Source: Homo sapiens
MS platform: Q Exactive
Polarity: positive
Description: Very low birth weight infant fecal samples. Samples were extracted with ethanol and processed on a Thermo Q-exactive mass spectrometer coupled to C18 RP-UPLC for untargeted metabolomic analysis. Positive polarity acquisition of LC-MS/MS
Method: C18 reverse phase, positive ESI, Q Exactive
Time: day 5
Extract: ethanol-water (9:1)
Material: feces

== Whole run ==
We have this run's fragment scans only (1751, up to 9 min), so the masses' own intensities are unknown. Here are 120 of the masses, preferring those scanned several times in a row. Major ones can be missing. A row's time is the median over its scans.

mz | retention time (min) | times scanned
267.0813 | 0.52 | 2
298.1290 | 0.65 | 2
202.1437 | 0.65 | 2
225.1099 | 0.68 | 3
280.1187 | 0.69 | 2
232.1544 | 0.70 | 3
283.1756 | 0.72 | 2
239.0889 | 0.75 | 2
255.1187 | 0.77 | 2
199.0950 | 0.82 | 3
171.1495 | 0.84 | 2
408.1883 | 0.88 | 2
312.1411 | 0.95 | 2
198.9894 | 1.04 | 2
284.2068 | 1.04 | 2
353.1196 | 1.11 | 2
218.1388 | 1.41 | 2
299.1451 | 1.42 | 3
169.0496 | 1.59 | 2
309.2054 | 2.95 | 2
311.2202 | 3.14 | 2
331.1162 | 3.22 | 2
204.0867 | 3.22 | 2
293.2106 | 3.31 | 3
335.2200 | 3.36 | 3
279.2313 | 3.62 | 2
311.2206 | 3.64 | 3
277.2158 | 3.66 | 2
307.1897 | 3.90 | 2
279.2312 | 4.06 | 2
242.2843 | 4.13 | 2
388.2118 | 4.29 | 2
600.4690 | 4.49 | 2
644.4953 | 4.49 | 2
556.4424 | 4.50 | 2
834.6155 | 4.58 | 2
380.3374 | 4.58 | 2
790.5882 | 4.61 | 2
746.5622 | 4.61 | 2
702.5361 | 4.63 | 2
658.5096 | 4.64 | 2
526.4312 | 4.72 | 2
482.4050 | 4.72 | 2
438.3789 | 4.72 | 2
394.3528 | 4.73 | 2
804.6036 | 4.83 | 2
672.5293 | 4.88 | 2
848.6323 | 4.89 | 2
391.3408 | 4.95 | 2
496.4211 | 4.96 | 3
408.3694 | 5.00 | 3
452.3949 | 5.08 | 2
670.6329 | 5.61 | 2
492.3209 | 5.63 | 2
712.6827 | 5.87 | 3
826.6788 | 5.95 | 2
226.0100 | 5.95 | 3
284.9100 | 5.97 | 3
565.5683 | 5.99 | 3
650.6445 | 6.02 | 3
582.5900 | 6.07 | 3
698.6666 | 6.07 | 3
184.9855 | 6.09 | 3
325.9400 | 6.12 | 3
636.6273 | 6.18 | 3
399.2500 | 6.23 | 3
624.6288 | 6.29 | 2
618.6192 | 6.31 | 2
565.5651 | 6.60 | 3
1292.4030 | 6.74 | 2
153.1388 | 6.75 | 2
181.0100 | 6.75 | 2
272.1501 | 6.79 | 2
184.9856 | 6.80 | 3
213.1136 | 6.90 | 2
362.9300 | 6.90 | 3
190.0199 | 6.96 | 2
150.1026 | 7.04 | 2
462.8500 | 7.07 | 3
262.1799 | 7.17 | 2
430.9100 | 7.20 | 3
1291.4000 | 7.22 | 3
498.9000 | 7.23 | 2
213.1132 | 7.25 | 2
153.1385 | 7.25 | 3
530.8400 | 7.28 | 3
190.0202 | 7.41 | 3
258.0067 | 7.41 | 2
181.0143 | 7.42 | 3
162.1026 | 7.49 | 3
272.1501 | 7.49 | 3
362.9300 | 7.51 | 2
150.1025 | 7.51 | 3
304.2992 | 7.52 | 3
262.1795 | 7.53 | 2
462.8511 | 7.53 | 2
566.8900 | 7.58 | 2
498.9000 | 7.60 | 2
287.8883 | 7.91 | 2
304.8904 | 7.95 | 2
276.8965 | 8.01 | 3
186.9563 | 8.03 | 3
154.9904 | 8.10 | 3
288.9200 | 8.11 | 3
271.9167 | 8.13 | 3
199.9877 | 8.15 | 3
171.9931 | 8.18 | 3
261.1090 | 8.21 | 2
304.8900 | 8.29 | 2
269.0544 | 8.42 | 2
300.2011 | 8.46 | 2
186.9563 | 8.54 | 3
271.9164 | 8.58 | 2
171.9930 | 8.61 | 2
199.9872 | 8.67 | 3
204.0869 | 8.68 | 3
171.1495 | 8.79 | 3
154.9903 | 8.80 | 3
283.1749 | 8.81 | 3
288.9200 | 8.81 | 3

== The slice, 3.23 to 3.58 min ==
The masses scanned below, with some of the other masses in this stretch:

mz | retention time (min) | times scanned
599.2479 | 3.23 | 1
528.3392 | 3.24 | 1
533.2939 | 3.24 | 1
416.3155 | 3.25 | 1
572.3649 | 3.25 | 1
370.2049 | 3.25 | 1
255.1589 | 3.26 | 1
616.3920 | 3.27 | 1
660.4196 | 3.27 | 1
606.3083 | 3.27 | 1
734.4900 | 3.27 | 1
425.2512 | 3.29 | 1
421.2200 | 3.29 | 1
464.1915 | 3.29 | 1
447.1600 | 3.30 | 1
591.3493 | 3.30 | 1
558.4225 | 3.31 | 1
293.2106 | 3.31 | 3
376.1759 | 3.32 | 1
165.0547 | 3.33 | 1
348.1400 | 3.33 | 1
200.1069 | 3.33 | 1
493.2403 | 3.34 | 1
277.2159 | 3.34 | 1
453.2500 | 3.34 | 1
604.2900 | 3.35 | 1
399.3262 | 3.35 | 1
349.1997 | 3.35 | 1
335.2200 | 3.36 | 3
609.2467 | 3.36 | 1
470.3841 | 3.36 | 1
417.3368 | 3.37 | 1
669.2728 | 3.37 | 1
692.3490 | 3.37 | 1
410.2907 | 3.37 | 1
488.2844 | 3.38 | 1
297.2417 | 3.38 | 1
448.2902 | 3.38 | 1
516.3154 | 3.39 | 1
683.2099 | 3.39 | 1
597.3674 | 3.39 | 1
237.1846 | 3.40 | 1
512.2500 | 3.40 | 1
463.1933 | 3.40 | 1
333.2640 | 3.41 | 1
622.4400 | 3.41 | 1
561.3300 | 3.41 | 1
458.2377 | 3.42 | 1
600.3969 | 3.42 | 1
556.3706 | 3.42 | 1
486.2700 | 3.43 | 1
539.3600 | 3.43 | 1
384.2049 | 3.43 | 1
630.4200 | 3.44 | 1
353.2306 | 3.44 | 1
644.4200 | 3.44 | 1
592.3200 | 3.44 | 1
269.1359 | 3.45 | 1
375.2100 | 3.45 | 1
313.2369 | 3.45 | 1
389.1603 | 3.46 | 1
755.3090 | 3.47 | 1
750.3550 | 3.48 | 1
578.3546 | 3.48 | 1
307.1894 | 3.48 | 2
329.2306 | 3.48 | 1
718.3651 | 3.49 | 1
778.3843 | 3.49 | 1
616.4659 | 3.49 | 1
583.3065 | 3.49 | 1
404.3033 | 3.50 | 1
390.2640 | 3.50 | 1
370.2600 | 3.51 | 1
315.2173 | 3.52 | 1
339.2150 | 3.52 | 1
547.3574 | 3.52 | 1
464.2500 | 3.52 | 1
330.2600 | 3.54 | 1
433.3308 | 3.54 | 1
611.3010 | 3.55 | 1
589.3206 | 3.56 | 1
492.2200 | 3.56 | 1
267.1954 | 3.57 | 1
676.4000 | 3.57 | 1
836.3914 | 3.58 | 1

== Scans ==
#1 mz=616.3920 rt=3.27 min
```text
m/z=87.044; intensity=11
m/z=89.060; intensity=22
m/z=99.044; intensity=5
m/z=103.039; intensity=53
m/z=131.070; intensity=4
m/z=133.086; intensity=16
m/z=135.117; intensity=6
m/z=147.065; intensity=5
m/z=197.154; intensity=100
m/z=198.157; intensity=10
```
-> Likely formula C28H54O13 ([M+NH4]+, ion C28H58NO13+).
Peaks:
- 87.044 C4H7O2+
- 89.060 C4H9O2+
- 99.044 C5H7O2+
- 103.039 C4H7O3+
- 133.086 C6H13O3+
- 135.117 C10H15+
- 147.065 C6H11O4+
- 197.154 C12H21O2+

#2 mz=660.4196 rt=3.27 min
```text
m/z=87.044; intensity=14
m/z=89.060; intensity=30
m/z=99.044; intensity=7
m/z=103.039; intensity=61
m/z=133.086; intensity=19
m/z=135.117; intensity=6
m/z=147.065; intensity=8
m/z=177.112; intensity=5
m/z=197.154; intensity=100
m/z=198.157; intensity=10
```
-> Likely formula C30H58O14 ([M+NH4]+, ion C30H62NO14+).
Peaks:
- 87.044 C4H7O2+
- 89.060 C4H9O2+
- 99.044 C5H7O2+
- 103.039 C4H7O3+
- 133.086 C6H13O3+
- 135.117 C10H15+
- 147.065 C6H11O4+
- 177.112 C8H17O4+
- 197.154 C12H21O2+

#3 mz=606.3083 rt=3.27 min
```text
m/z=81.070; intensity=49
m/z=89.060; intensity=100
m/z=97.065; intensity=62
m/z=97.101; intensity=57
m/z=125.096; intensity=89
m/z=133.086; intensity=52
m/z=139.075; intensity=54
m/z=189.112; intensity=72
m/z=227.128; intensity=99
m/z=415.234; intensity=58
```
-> Small ions: 97.101 C7H13+, 89.060 C4H9O2+, 81.070 C6H9+. Possible markers: 89.060 (polyethylene glycol unit). No confident formula. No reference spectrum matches.

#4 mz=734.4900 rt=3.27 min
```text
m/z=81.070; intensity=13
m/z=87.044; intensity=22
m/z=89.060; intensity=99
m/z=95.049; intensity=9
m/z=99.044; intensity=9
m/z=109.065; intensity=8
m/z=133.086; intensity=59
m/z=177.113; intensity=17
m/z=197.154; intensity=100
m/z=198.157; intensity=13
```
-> Small ions: 89.060 C4H9O2+, 87.044 C4H7O2+, 81.070 C6H9+. Possible markers: 89.060 (polyethylene glycol unit). No confident formula. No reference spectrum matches.

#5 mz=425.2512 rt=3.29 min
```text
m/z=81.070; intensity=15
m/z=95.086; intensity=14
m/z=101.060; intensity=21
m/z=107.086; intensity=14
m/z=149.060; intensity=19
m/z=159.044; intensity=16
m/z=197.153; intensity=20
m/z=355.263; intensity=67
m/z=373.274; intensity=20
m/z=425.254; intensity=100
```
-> Ion formula probably C23H37O7+. This scan alone may not settle the call.
Peaks:
- 81.070 C6H9+
- 95.086 C7H11+
- 101.060 C5H9O2+
- 107.086 C8H11+
- 149.060 C9H9O2+
- 159.044 C10H7O2+
- 197.153 C12H21O2+
- 425.254 C23H37O7+ precursor

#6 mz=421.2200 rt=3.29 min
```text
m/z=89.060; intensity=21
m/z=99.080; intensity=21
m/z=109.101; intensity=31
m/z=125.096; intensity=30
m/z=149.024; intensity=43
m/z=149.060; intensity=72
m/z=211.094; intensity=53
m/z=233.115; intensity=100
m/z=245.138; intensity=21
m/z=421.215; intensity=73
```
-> Small ions: 109.101 C8H13+, 89.060 C4H9O2+. Possible markers: 89.060 (polyethylene glycol unit). Ranked ion formulas (unconfirmed): C21H34NaO7+ 0.16. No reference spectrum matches.

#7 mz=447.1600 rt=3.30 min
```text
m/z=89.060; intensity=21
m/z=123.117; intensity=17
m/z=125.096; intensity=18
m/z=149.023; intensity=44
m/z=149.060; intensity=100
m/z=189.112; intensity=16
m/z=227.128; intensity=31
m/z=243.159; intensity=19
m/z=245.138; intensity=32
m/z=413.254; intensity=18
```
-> Small ions: 123.117 C9H15+, 89.060 C4H9O2+. Possible markers: 89.060 (polyethylene glycol unit). Ranked ion formulas (unconfirmed): C18H27N2O11+ 0.23. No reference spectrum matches.

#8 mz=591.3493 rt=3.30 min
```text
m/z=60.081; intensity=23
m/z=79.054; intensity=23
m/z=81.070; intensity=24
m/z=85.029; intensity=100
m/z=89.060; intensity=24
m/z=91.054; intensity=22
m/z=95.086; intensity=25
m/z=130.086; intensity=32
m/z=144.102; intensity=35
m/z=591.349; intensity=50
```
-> Small ions: 95.086 C7H11+, 91.054 C7H7+, 89.060 C4H9O2+, 85.029 C4H5O2+, 81.070 C6H9+, 79.054 C6H7+, 60.081 C3H10N+. Possible markers: 91.054 (benzyl or tropylium), 89.060 (polyethylene glycol unit), 85.029 (the acylcarnitine marker). No confident formula. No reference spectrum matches.

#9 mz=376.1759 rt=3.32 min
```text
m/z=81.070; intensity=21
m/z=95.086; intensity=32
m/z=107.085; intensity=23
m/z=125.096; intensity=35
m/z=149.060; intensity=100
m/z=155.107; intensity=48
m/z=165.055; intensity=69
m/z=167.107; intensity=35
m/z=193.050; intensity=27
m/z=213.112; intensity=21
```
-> Ion formula probably C20H26NO6+. This scan alone may not settle the call.
Peaks:
- 81.070 C6H9+
- 95.086 C7H11+
- 107.085 C8H11+
- 125.096 C8H13O+
- 149.060 C9H9O2+
- 155.107 C9H15O2+
- 165.055 C9H9O3+
- 167.107 C10H15O2+
- 193.050 C10H9O4+
- 213.112 C11H17O4+

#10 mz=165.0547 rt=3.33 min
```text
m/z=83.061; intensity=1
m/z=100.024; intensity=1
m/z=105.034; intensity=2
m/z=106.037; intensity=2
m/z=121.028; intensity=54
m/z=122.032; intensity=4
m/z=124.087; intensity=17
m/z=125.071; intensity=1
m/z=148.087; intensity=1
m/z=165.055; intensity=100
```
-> Ion formula probably C9H9O3+.
Peaks:
- 121.028 C7H5O2+ loss of C2H4O
- 165.055 C9H9O3+ precursor

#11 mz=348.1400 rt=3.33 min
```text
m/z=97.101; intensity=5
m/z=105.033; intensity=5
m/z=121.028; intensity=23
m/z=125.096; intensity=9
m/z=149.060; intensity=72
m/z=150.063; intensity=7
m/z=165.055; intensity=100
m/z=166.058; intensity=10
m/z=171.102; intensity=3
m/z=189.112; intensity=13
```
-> Ranked ion formulas (unconfirmed): C13H22N3O8+ 0.50. If right, neutral C13H21N3O8, [M+H]+. If C13H22N3O8+: assigned ions: 189.112 C9H17O4+, 165.055 C9H9O3+, 149.060 C9H9O2+, 125.096 C8H13O+, 121.028 C7H5O2+, 105.033 C7H5O+, 97.101 C7H13+. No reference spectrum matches.

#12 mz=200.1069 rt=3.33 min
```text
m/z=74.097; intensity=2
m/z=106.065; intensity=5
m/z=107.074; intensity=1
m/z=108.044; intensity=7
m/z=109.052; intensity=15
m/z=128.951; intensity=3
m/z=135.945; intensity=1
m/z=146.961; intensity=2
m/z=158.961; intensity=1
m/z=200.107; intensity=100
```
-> Likely formula C13H13NO ([M+H]+, ion C13H14NO+). Likely class: Benzene and substituted derivatives.
Ranked candidates for C13H13NO [M+H]+:
- p-(p-Toluidino)phenol, Cc1ccc(Nc2ccc(O)cc2)cc1: 0.16
- 4-(2-methylanilino)phenol, Cc1ccccc1Nc1ccc(O)cc1: 0.03
- not listed: 0.81
Peaks:
- 106.065 C7H8N+ loss of C6H6O
- 108.044 C6H6NO+ loss of C7H8
- 109.052 C6H7NO+•
- 200.107 C13H14NO+ precursor

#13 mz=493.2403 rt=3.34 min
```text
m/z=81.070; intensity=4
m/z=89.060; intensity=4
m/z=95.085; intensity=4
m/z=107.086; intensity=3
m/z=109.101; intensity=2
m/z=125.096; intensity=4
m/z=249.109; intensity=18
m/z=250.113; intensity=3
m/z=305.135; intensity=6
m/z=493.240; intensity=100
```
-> Likely formula C24H38O9 ([M+Na]+, ion C24H38NaO9+).
Peaks:
- 81.070 C6H9+
- 89.060 C4H9O2+
- 95.085 C7H11+
- 107.086 C8H11+
- 109.101 C8H13+
- 125.096 C8H13O+
- 249.109 C12H18NaO4+
- 305.135 C15H22NaO5+
- 493.240 C24H38NaO9+ precursor

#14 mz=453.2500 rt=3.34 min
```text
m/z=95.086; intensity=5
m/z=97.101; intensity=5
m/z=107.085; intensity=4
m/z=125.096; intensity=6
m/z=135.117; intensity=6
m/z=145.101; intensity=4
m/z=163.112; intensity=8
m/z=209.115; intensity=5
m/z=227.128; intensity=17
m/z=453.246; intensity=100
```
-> Comes out with scan 13, and together they fit one molecule, C24H38O9, as [M+Na]+ there and [M+H-H2O]+ here. So this ion is probably C24H37O8+.
Peaks:
- 95.086 C7H11+
- 97.101 C7H13+
- 107.085 C8H11+
- 125.096 C8H13O+
- 135.117 C10H15+
- 145.101 C11H13+
- 163.112 C11H15O+
- 227.128 C12H19O4+
- 453.246 C24H37O8+ precursor

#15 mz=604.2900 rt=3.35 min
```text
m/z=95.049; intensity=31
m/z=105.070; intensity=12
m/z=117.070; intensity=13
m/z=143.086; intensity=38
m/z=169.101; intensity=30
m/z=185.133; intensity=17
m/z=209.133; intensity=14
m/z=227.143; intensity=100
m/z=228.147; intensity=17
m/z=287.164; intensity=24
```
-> Small ions: 169.101 C13H13+, 143.086 C11H11+, 117.070 C9H9+, 105.070 C8H9+. Ranked ion formulas (unconfirmed): C35H42NO8+ 0.14. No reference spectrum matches.

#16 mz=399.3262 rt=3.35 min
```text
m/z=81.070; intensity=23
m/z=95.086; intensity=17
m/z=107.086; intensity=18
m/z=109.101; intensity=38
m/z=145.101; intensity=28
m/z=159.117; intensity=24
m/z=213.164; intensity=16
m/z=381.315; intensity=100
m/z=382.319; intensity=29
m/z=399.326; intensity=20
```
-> Composition C27H43O2+; not identified further. Likely class: Steroids and steroid derivatives.
Peaks:
- 81.070 C6H9+
- 95.086 C7H11+
- 107.086 C8H11+
- 109.101 C8H13+
- 145.101 C11H13+
- 159.117 C12H15+
- 213.164 C16H21+
- 381.315 C27H41O+ loss of H2O
- 399.326 C27H43O2+ precursor

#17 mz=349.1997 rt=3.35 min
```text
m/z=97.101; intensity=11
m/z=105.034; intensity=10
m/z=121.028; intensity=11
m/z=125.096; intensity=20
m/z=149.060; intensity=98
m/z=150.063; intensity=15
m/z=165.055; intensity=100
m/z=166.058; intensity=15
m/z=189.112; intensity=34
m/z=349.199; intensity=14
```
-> Ion formula probably C20H29O5+. This scan alone may not settle the call.
Peaks:
- 97.101 C7H13+
- 105.034 C7H5O+
- 121.028 C7H5O2+
- 125.096 C8H13O+
- 149.060 C9H9O2+
- 165.055 C9H9O3+
- 189.112 C9H17O4+
- 349.199 C20H29O5+ precursor

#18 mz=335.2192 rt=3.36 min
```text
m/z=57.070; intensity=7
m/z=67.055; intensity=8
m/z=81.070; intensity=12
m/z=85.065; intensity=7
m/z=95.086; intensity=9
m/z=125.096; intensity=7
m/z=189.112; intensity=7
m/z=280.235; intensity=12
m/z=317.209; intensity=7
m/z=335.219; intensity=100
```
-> Composition C20H31O4+; not identified further. This scan alone may not settle the call.
Peaks:
- 57.070 C4H9+
- 67.055 C5H7+
- 81.070 C6H9+
- 85.065 C5H9O+
- 95.086 C7H11+
- 125.096 C8H13O+
- 189.112 C9H17O4+
- 317.209 C20H29O3+ loss of H2O
- 335.219 C20H31O4+ precursor

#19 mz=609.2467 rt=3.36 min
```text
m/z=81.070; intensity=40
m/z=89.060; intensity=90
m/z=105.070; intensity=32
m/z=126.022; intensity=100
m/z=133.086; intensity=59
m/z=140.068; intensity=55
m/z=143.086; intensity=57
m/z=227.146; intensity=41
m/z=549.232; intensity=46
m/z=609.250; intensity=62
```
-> Ion formula probably C28H42NaO13+.
Peaks:
- 81.070 C6H9+
- 89.060 C4H9O2+
- 105.070 C8H9+
- 133.086 C6H13O3+
- 143.086 C11H11+
- 609.250 C28H42NaO13+ precursor

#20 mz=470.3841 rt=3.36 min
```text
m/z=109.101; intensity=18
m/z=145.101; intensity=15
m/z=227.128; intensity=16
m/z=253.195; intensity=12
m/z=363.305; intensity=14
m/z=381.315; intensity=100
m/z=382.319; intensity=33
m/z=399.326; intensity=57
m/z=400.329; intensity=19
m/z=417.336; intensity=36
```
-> Likely formula C27H48O5 ([M+NH4]+, ion C27H52NO5+). Likely class: Steroids and steroid derivatives.
Ranked candidates for C27H48O5 [M+NH4]+:
- 5beta-Bufol, CC(CCCC(C)(O)CO)C1CCC2C3C(O)CC4CC(O)CCC4(C)C3CC(O)C12C: 0.14
- 5b-Cholestane-3a,7a,12a,24,25-pentol, CC(CCC(O)C(C)(C)O)C1CCC2C3C(O)CC4CC(O)CCC4(C)C3CC(O)C12C: 0.08
- 5b-Cholestane-3a,7a,12a,23R,25-pentol, CC(CC(O)CC(C)(C)O)C1CCC2C3C(O)CC4CC(O)CCC4(C)C3CC(O)C12C: 0.05
- 5beta-cholestane-3alpha,7alpha,12alpha,24,26-pentol, CC(CO)C(O)CCC(C)C1CCC2C3C(O)CC4CC(O)CCC4(C)C3CC(O)C12C: 0.04
- not listed: 0.69
Peaks:
- 109.101 C8H13+
- 145.101 C11H13+
- 227.128 C12H19O4+
- 253.195 C19H25+
- 381.315 C27H41O+
- 399.326 C27H43O2+
- 417.336 C27H45O3+ loss of 2 H2O + NH3

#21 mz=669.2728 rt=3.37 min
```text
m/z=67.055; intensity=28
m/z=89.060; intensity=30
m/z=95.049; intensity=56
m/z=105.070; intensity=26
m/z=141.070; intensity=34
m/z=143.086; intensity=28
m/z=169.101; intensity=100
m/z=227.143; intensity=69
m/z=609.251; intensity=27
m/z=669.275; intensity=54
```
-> Likely formula C30H46O15 ([M+Na]+, ion C30H46NaO15+). Another ion of the same compound would help confirm this.
Peaks:
- 67.055 C5H7+
- 89.060 C4H9O2+
- 95.049 C6H7O+
- 105.070 C8H9+
- 141.070 C11H9+
- 143.086 C11H11+
- 169.101 C13H13+
- 227.143 C16H19O+
- 609.251 C28H42NaO13+ loss of C2H4O2
- 669.275 C30H46NaO15+ precursor

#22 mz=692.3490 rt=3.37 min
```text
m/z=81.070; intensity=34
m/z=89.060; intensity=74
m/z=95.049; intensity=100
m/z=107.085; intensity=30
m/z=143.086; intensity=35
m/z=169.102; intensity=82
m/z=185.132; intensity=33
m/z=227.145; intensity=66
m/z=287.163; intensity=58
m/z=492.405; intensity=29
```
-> Small ions: 169.102 C13H13+, 143.086 C11H11+, 107.085 C8H11+, 89.060 C4H9O2+, 81.070 C6H9+. Possible markers: 89.060 (polyethylene glycol unit). No confident formula. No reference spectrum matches.

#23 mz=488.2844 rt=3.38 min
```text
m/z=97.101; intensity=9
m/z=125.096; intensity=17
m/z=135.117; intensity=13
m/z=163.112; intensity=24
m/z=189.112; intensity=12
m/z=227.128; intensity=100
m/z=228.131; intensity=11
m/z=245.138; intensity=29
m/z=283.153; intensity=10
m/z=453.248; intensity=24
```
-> Appears at about the same time as scan 13, and the two masses fit one molecule, C24H38O9, as [M+Na]+ there and [M+NH4]+ here. The ion is then C24H42NO9+.
Peaks:
- 97.101 C7H13+
- 125.096 C8H13O+
- 135.117 C10H15+
- 163.112 C11H15O+
- 189.112 C9H17O4+
- 227.128 C12H19O4+
- 245.138 C12H21O5+
- 283.153 C15H23O5+
- 453.248 C24H37O8+ loss of H2O + NH3

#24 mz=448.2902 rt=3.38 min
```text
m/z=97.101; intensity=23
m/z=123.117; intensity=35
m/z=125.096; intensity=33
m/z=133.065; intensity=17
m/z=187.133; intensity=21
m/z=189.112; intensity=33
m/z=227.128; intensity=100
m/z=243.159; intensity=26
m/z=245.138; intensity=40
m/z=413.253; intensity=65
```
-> Ion formula probably C22H42NO8+.
Peaks:
- 97.101 C7H13+
- 123.117 C9H15+
- 125.096 C8H13O+
- 133.065 C9H9O+
- 187.133 C10H19O3+
- 189.112 C9H17O4+
- 227.128 C12H19O4+
- 243.159 C13H23O4+
- 245.138 C12H21O5+
- 413.253 C22H37O7+ loss of H2O + NH3

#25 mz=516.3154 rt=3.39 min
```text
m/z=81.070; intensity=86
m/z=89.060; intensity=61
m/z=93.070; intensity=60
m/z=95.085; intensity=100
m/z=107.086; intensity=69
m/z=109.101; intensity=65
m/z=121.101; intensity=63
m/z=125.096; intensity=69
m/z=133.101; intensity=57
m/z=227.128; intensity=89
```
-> Ion formula probably C26H46NO9+.
Peaks:
- 81.070 C6H9+
- 89.060 C4H9O2+
- 93.070 C7H9+
- 95.085 C7H11+
- 107.086 C8H11+
- 109.101 C8H13+
- 121.101 C9H13+
- 125.096 C8H13O+
- 133.101 C10H13+
- 227.128 C12H19O4+

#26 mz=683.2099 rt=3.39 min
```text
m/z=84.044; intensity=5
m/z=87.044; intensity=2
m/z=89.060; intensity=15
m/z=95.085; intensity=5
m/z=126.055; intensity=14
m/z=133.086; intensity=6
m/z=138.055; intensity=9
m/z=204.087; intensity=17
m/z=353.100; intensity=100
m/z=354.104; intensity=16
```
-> Composition C36H36NaO12+; not identified further. This scan alone may not settle the call.
Peaks:
- 89.060 C4H9O2+
- 95.085 C7H11+
- 133.086 C6H13O3+

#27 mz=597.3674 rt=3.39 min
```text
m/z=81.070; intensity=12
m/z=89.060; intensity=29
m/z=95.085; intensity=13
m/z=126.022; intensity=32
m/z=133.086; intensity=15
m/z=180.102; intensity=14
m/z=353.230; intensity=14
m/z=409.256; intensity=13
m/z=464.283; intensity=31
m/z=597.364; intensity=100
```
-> Small ions: 95.085 C7H11+, 89.060 C4H9O2+, 81.070 C6H9+. Possible markers: 89.060 (polyethylene glycol unit). No confident formula. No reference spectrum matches.

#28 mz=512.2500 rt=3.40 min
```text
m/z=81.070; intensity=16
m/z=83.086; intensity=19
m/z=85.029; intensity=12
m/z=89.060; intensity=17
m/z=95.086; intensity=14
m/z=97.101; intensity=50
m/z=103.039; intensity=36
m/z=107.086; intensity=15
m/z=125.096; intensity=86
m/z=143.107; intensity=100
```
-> Small ions: 107.086 C8H11+, 103.039 C4H7O3+, 97.101 C7H13+, 95.086 C7H11+, 89.060 C4H9O2+, 85.029 C4H5O2+, 83.086 C6H11+, 81.070 C6H9+. Possible markers: 89.060 (polyethylene glycol unit). Ranked ion formulas (unconfirmed): C25H38NO10+ 0.28. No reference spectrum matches.

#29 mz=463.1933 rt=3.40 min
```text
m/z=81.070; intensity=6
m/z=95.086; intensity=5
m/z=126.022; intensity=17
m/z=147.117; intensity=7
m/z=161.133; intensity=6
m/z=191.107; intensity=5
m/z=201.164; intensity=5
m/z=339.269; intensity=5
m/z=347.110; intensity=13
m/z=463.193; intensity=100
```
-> Ion formula probably C22H32NaO9+. This scan alone may not settle the call.
Peaks:
- 81.070 C6H9+
- 95.086 C7H11+
- 147.117 C11H15+
- 161.133 C12H17+
- 191.107 C12H15O2+
- 201.164 C15H21+
- 347.110 C16H20NaO7+
- 463.193 C22H32NaO9+ precursor

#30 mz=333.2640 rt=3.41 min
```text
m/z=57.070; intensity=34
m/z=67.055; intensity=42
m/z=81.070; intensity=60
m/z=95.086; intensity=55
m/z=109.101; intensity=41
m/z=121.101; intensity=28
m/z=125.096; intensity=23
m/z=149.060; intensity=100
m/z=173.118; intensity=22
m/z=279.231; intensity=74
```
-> Composition C18H37O5+; not identified further. Likely class: Fatty Acyls.
Peaks:
- 57.070 C4H9+
- 67.055 C5H7+
- 81.070 C6H9+
- 95.086 C7H11+
- 109.101 C8H13+
- 121.101 C9H13+
- 125.096 C8H13O+
- 173.118 C9H17O3+
- 279.231 C18H31O2+ loss of 3 H2O

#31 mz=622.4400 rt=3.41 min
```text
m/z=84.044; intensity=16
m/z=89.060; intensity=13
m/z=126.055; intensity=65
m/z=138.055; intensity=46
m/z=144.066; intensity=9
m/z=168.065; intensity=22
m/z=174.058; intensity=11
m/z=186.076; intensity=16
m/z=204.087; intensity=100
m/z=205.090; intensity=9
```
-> Small ions: 144.066 C6H10NO3+, 89.060 C4H9O2+, 84.044 C4H6NO+. Possible markers: 84.044 (glutamate or glutamine fragment). Ranked ion formulas (unconfirmed): C32H65NO8P+ 0.18. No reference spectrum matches.

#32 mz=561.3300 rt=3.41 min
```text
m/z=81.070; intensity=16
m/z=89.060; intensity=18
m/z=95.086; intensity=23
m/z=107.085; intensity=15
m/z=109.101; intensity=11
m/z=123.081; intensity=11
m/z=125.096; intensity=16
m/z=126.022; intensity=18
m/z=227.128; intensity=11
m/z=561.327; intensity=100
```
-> Ion formula probably C28H49O11+.
Peaks:
- 81.070 C6H9+
- 89.060 C4H9O2+
- 95.086 C7H11+
- 107.085 C8H11+
- 109.101 C8H13+
- 123.081 C8H11O+
- 125.096 C8H13O+
- 227.128 C12H19O4+
- 561.327 C28H49O11+ precursor

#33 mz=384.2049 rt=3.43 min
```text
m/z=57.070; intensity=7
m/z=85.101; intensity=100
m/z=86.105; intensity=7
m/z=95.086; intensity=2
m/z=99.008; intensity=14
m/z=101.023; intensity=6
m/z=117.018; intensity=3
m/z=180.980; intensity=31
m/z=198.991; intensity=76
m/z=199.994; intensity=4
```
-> Likely formula C16H30O7S ([M+NH4]+, ion C16H34NO7S+). Likely class: Fatty Acyls.
Ranked candidates for C16H30O7S [M+NH4]+:
- 1,4-di(hexan-2-yloxy)-1,4-dioxobutane-2-sulfonic acid, CCCCC(C)OC(=O)CC(C(=O)OC(C)CCCC)S(=O)(=O)O: 0.06
- CC(C)CC(C)OC(=O)CC(C(=O)OC(C)CC(C)C)S(=O)(=O)O: 0.05
- 1,4-bis(2-ethylbutoxy)-1,4-dioxobutane-2-sulfonic acid, CCC(CC)COC(=O)CC(C(=O)OCC(CC)CC)S(=O)(=O)O: 0.04
- 1,4-dihexoxy-1,4-dioxobutane-2-sulfonic acid, CCCCCCOC(=O)CC(C(=O)OCCCCCC)S(=O)(=O)O: 0.03
- CC(OC(=O)CC(C(=O)OC(C)C(C)(C)C)S(=O)(=O)O)C(C)(C)C: 0.03
- not listed: 0.79
Peaks:
- 57.070 C4H9+
- 85.101 C6H13+
- 99.008 C4H3O3+
- 101.023 C4H5O3+
- 180.980 C4H5O6S+
- 198.991 C4H7O7S+

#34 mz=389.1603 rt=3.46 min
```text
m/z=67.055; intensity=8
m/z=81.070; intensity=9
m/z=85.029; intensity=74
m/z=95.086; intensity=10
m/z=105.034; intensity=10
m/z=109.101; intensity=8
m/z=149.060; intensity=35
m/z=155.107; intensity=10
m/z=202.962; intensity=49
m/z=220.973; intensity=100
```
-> Appears at about the same time as scan 33, and together they fit one molecule, C16H30O7S, as [M+NH4]+ there and [M+Na]+ here. So this ion is probably C16H30NaO7S+.
Peaks:
- 67.055 C5H7+
- 81.070 C6H9+
- 85.029 C4H5O2+
- 95.086 C7H11+
- 105.034 C7H5O+
- 109.101 C8H13+
- 149.060 C9H9O2+
- 155.107 C9H15O2+
- 202.962 C4H4NaO6S+
- 220.973 C4H6NaO7S+

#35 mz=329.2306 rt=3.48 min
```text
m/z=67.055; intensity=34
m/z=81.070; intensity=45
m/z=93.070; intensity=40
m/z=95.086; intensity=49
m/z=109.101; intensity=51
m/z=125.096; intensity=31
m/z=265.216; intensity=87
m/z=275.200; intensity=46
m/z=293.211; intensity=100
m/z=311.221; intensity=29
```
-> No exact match. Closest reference: Acaranoic acid, CCCCCCCCCCC1CC(C(=O)O)C(C)C(=O)O1 ([M+H]+ 299.2217), shifted by +30.0106 (+CH2O). Ion C18H33O5+, neutral C18H32O5. The scaffold is a hypothesis.
Peaks:
- 67.055 C5H7+
- 81.070 C6H9+
- 93.070 C7H9+
- 95.086 C7H11+
- 109.101 C8H13+
- 125.096 C8H13O+
- 265.216 C17H29O2+ loss of CH2O2 + H2O
- 275.200 C18H27O2+ loss of 3 H2O
- 293.211 C18H29O3+ loss of 2 H2O
- 311.221 C18H31O4+ loss of H2O

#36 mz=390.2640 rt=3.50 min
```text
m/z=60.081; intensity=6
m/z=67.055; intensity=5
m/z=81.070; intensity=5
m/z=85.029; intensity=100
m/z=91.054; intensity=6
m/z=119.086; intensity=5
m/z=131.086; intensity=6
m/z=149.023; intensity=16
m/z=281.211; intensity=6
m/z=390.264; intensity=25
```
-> Composition C23H36NO4+; not identified further. Likely class: Fatty Acyls.
Peaks:
- 60.081 C3H10N+
- 67.055 C5H7+
- 81.070 C6H9+
- 85.029 C4H5O2+
- 91.054 C7H7+
- 119.086 C9H11+
- 131.086 C10H11+
- 149.023 C8H5O3+
- 281.211 C17H29O3+
- 390.264 C23H36NO4+ precursor

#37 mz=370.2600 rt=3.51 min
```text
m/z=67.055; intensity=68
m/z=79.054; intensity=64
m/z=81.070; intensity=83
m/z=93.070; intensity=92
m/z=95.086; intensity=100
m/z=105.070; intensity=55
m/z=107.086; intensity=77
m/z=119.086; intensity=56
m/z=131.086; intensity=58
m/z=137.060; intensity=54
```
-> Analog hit: 14-hydroxy-14-(hydroxymethyl)-5,9-dimethyltetracyclo[11.2.1.0,.0,]hexadecane-5-carboxylic acid | CC1(C(=O)O)CCCC2(C)C3CCC4CC3(CCC12)CC4(O)CO | [M+NH4]+ | delta +15.9949 | +O. Ion C20H36NO5+, neutral C20H32O5. The formula is firmer than the structure.
Peaks:
- 67.055 C5H7+
- 79.054 C6H7+
- 81.070 C6H9+
- 93.070 C7H9+
- 95.086 C7H11+
- 105.070 C8H9+
- 107.086 C8H11+
- 119.086 C9H11+
- 131.086 C10H11+
- 137.060 C8H9O2+

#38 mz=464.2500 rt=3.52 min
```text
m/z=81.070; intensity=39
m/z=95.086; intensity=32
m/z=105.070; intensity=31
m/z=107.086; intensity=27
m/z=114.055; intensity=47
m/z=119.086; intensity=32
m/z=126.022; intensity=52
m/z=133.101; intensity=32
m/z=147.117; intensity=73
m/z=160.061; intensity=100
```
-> Composition C21H38NO10+; not identified further. Likely class: Carboxylic acids and derivatives. This scan alone may not settle the call.
Peaks:
- 81.070 C6H9+
- 95.086 C7H11+
- 105.070 C8H9+
- 107.086 C8H11+
- 119.086 C9H11+
- 133.101 C10H13+
- 147.117 C11H15+
- 160.061 C6H10NO4+

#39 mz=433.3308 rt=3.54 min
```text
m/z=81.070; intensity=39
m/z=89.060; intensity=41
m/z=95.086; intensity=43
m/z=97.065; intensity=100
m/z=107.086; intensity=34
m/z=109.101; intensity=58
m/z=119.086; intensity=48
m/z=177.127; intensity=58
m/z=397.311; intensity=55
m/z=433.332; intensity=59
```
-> Composition C27H45O4+; not identified further. Likely class: Steroids and steroid derivatives.
Peaks:
- 81.070 C6H9+
- 95.086 C7H11+
- 97.065 C6H9O+
- 107.086 C8H11+
- 109.101 C8H13+
- 119.086 C9H11+
- 177.127 C12H17O+
- 397.311 C27H41O2+ loss of 2 H2O
- 433.332 C27H45O4+ precursor

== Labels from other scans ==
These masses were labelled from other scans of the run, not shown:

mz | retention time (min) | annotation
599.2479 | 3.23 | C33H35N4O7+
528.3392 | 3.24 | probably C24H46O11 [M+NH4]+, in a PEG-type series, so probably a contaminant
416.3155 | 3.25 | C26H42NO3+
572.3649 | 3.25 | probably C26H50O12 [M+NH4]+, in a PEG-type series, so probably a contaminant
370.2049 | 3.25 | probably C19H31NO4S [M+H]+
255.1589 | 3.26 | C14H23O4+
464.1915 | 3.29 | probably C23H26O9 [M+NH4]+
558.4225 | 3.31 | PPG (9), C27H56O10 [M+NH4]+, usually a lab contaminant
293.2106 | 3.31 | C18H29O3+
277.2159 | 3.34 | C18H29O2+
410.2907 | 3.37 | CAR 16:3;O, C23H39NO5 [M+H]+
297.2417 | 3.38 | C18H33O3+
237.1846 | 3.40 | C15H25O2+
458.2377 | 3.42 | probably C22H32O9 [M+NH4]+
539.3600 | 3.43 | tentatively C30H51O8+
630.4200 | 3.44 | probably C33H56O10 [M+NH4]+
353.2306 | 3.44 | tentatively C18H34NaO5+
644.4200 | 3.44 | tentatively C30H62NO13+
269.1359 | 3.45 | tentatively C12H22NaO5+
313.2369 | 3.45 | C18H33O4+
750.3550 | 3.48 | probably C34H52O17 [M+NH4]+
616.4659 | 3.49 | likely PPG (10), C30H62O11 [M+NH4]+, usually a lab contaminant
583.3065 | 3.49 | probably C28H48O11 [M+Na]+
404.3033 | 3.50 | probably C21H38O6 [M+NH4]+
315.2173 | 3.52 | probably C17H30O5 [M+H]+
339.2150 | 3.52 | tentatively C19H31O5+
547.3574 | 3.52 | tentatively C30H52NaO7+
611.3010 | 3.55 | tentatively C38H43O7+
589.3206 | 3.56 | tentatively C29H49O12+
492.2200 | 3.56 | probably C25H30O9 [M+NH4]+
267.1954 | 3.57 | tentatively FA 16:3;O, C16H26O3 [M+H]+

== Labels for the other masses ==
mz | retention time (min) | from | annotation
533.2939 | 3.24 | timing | probably [M+Na]+ of the molecule that gives 528.3392 (C24H46O11), in a PEG-type series, so probably a contaminant
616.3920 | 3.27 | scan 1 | probably C28H54O13 [M+NH4]+, in a PEG-type series, so probably a contaminant
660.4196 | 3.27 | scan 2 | probably C30H58O14 [M+NH4]+, in a PEG-type series, so probably a contaminant
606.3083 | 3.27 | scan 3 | no label
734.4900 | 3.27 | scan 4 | no label
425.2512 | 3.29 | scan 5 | tentatively C23H37O7+
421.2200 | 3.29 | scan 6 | no label
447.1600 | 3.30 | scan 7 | no label
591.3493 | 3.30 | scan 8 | no label
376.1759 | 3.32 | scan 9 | tentatively C20H26NO6+
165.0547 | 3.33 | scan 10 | tentatively C9H9O3+
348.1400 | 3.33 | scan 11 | no label
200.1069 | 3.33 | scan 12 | probably C13H13NO [M+H]+
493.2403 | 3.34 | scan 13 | probably C24H38O9 [M+Na]+
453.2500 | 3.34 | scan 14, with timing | probably [M+H-H2O]+ of the molecule that gives 493.2403 (C24H38O9)
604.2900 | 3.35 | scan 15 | no label
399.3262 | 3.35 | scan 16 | C27H43O2+
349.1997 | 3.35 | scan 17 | tentatively C20H29O5+
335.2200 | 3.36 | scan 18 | probably C20H31O4+
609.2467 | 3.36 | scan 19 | tentatively C28H42NaO13+
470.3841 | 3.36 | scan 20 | probably C27H48O5 [M+NH4]+
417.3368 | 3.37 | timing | probably [M+H-2H2O]+ of the molecule that gives 470.3841 (C27H48O5)
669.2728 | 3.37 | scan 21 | probably C30H46O15 [M+Na]+
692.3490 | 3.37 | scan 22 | no label
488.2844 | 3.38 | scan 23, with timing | probably [M+NH4]+ of the molecule that gives 493.2403 (C24H38O9)
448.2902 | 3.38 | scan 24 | tentatively C22H42NO8+
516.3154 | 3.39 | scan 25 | tentatively C26H46NO9+
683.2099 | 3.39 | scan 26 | probably C36H36NaO12+
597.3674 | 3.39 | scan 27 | no label
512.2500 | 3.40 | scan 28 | no label
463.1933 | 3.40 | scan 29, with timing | probably [M+Na]+ of the molecule that gives 458.2377 (C22H32O9)
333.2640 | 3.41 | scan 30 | C18H37O5+
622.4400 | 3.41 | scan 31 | no label
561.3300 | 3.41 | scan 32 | tentatively C28H49O11+
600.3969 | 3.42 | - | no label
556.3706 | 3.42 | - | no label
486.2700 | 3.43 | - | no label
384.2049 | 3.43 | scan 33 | probably C16H30O7S [M+NH4]+
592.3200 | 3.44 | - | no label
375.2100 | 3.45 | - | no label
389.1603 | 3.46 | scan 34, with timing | probably [M+Na]+ of the molecule that gives 384.2049 (C16H30O7S)
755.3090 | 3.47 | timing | probably [M+Na]+ of the molecule that gives 750.3550 (C34H52O17)
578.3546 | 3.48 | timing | probably [M+NH4]+ of the molecule that gives 583.3065 (C28H48O11)
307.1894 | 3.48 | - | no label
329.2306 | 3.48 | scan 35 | probably C18H32O5 [M+H]+
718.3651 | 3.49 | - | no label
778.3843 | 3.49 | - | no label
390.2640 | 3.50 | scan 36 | C23H36NO4+
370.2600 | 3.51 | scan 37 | probably C20H32O5 [M+NH4]+
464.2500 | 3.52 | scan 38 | probably C21H38NO10+
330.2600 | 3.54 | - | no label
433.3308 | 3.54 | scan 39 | C27H45O4+
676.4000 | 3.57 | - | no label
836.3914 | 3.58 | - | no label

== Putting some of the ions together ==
- At 3.24 min, 2 masses probably come from one molecule, C24H46O11, in a PEG-type series, so probably a contaminant: 528.3392 [M+NH4]+ and 533.2939 [M+Na]+.
- At 3.34 min, 3 masses probably come from one molecule, C24H38O9: 493.2403 [M+Na]+, 488.2844 [M+NH4]+ and 453.2500 [M+H-H2O]+.
- At 3.36 min, 2 masses probably come from one molecule, C27H48O5: 470.3841 [M+NH4]+ and 417.3368 [M+H-2H2O]+.
- At 3.42 min, 2 masses probably come from one molecule, C22H32O9: 458.2377 [M+NH4]+ and 463.1933 [M+Na]+.
- At 3.43 min, 2 masses probably come from one molecule, C16H30O7S: 384.2049 [M+NH4]+ and 389.1603 [M+Na]+.
- At 3.48 min, 2 masses probably come from one molecule, C34H52O17: 750.3550 [M+NH4]+ and 755.3090 [M+Na]+.
- At 3.49 min, 2 masses probably come from one molecule, C28H48O11: 583.3065 [M+Na]+ and 578.3546 [M+NH4]+.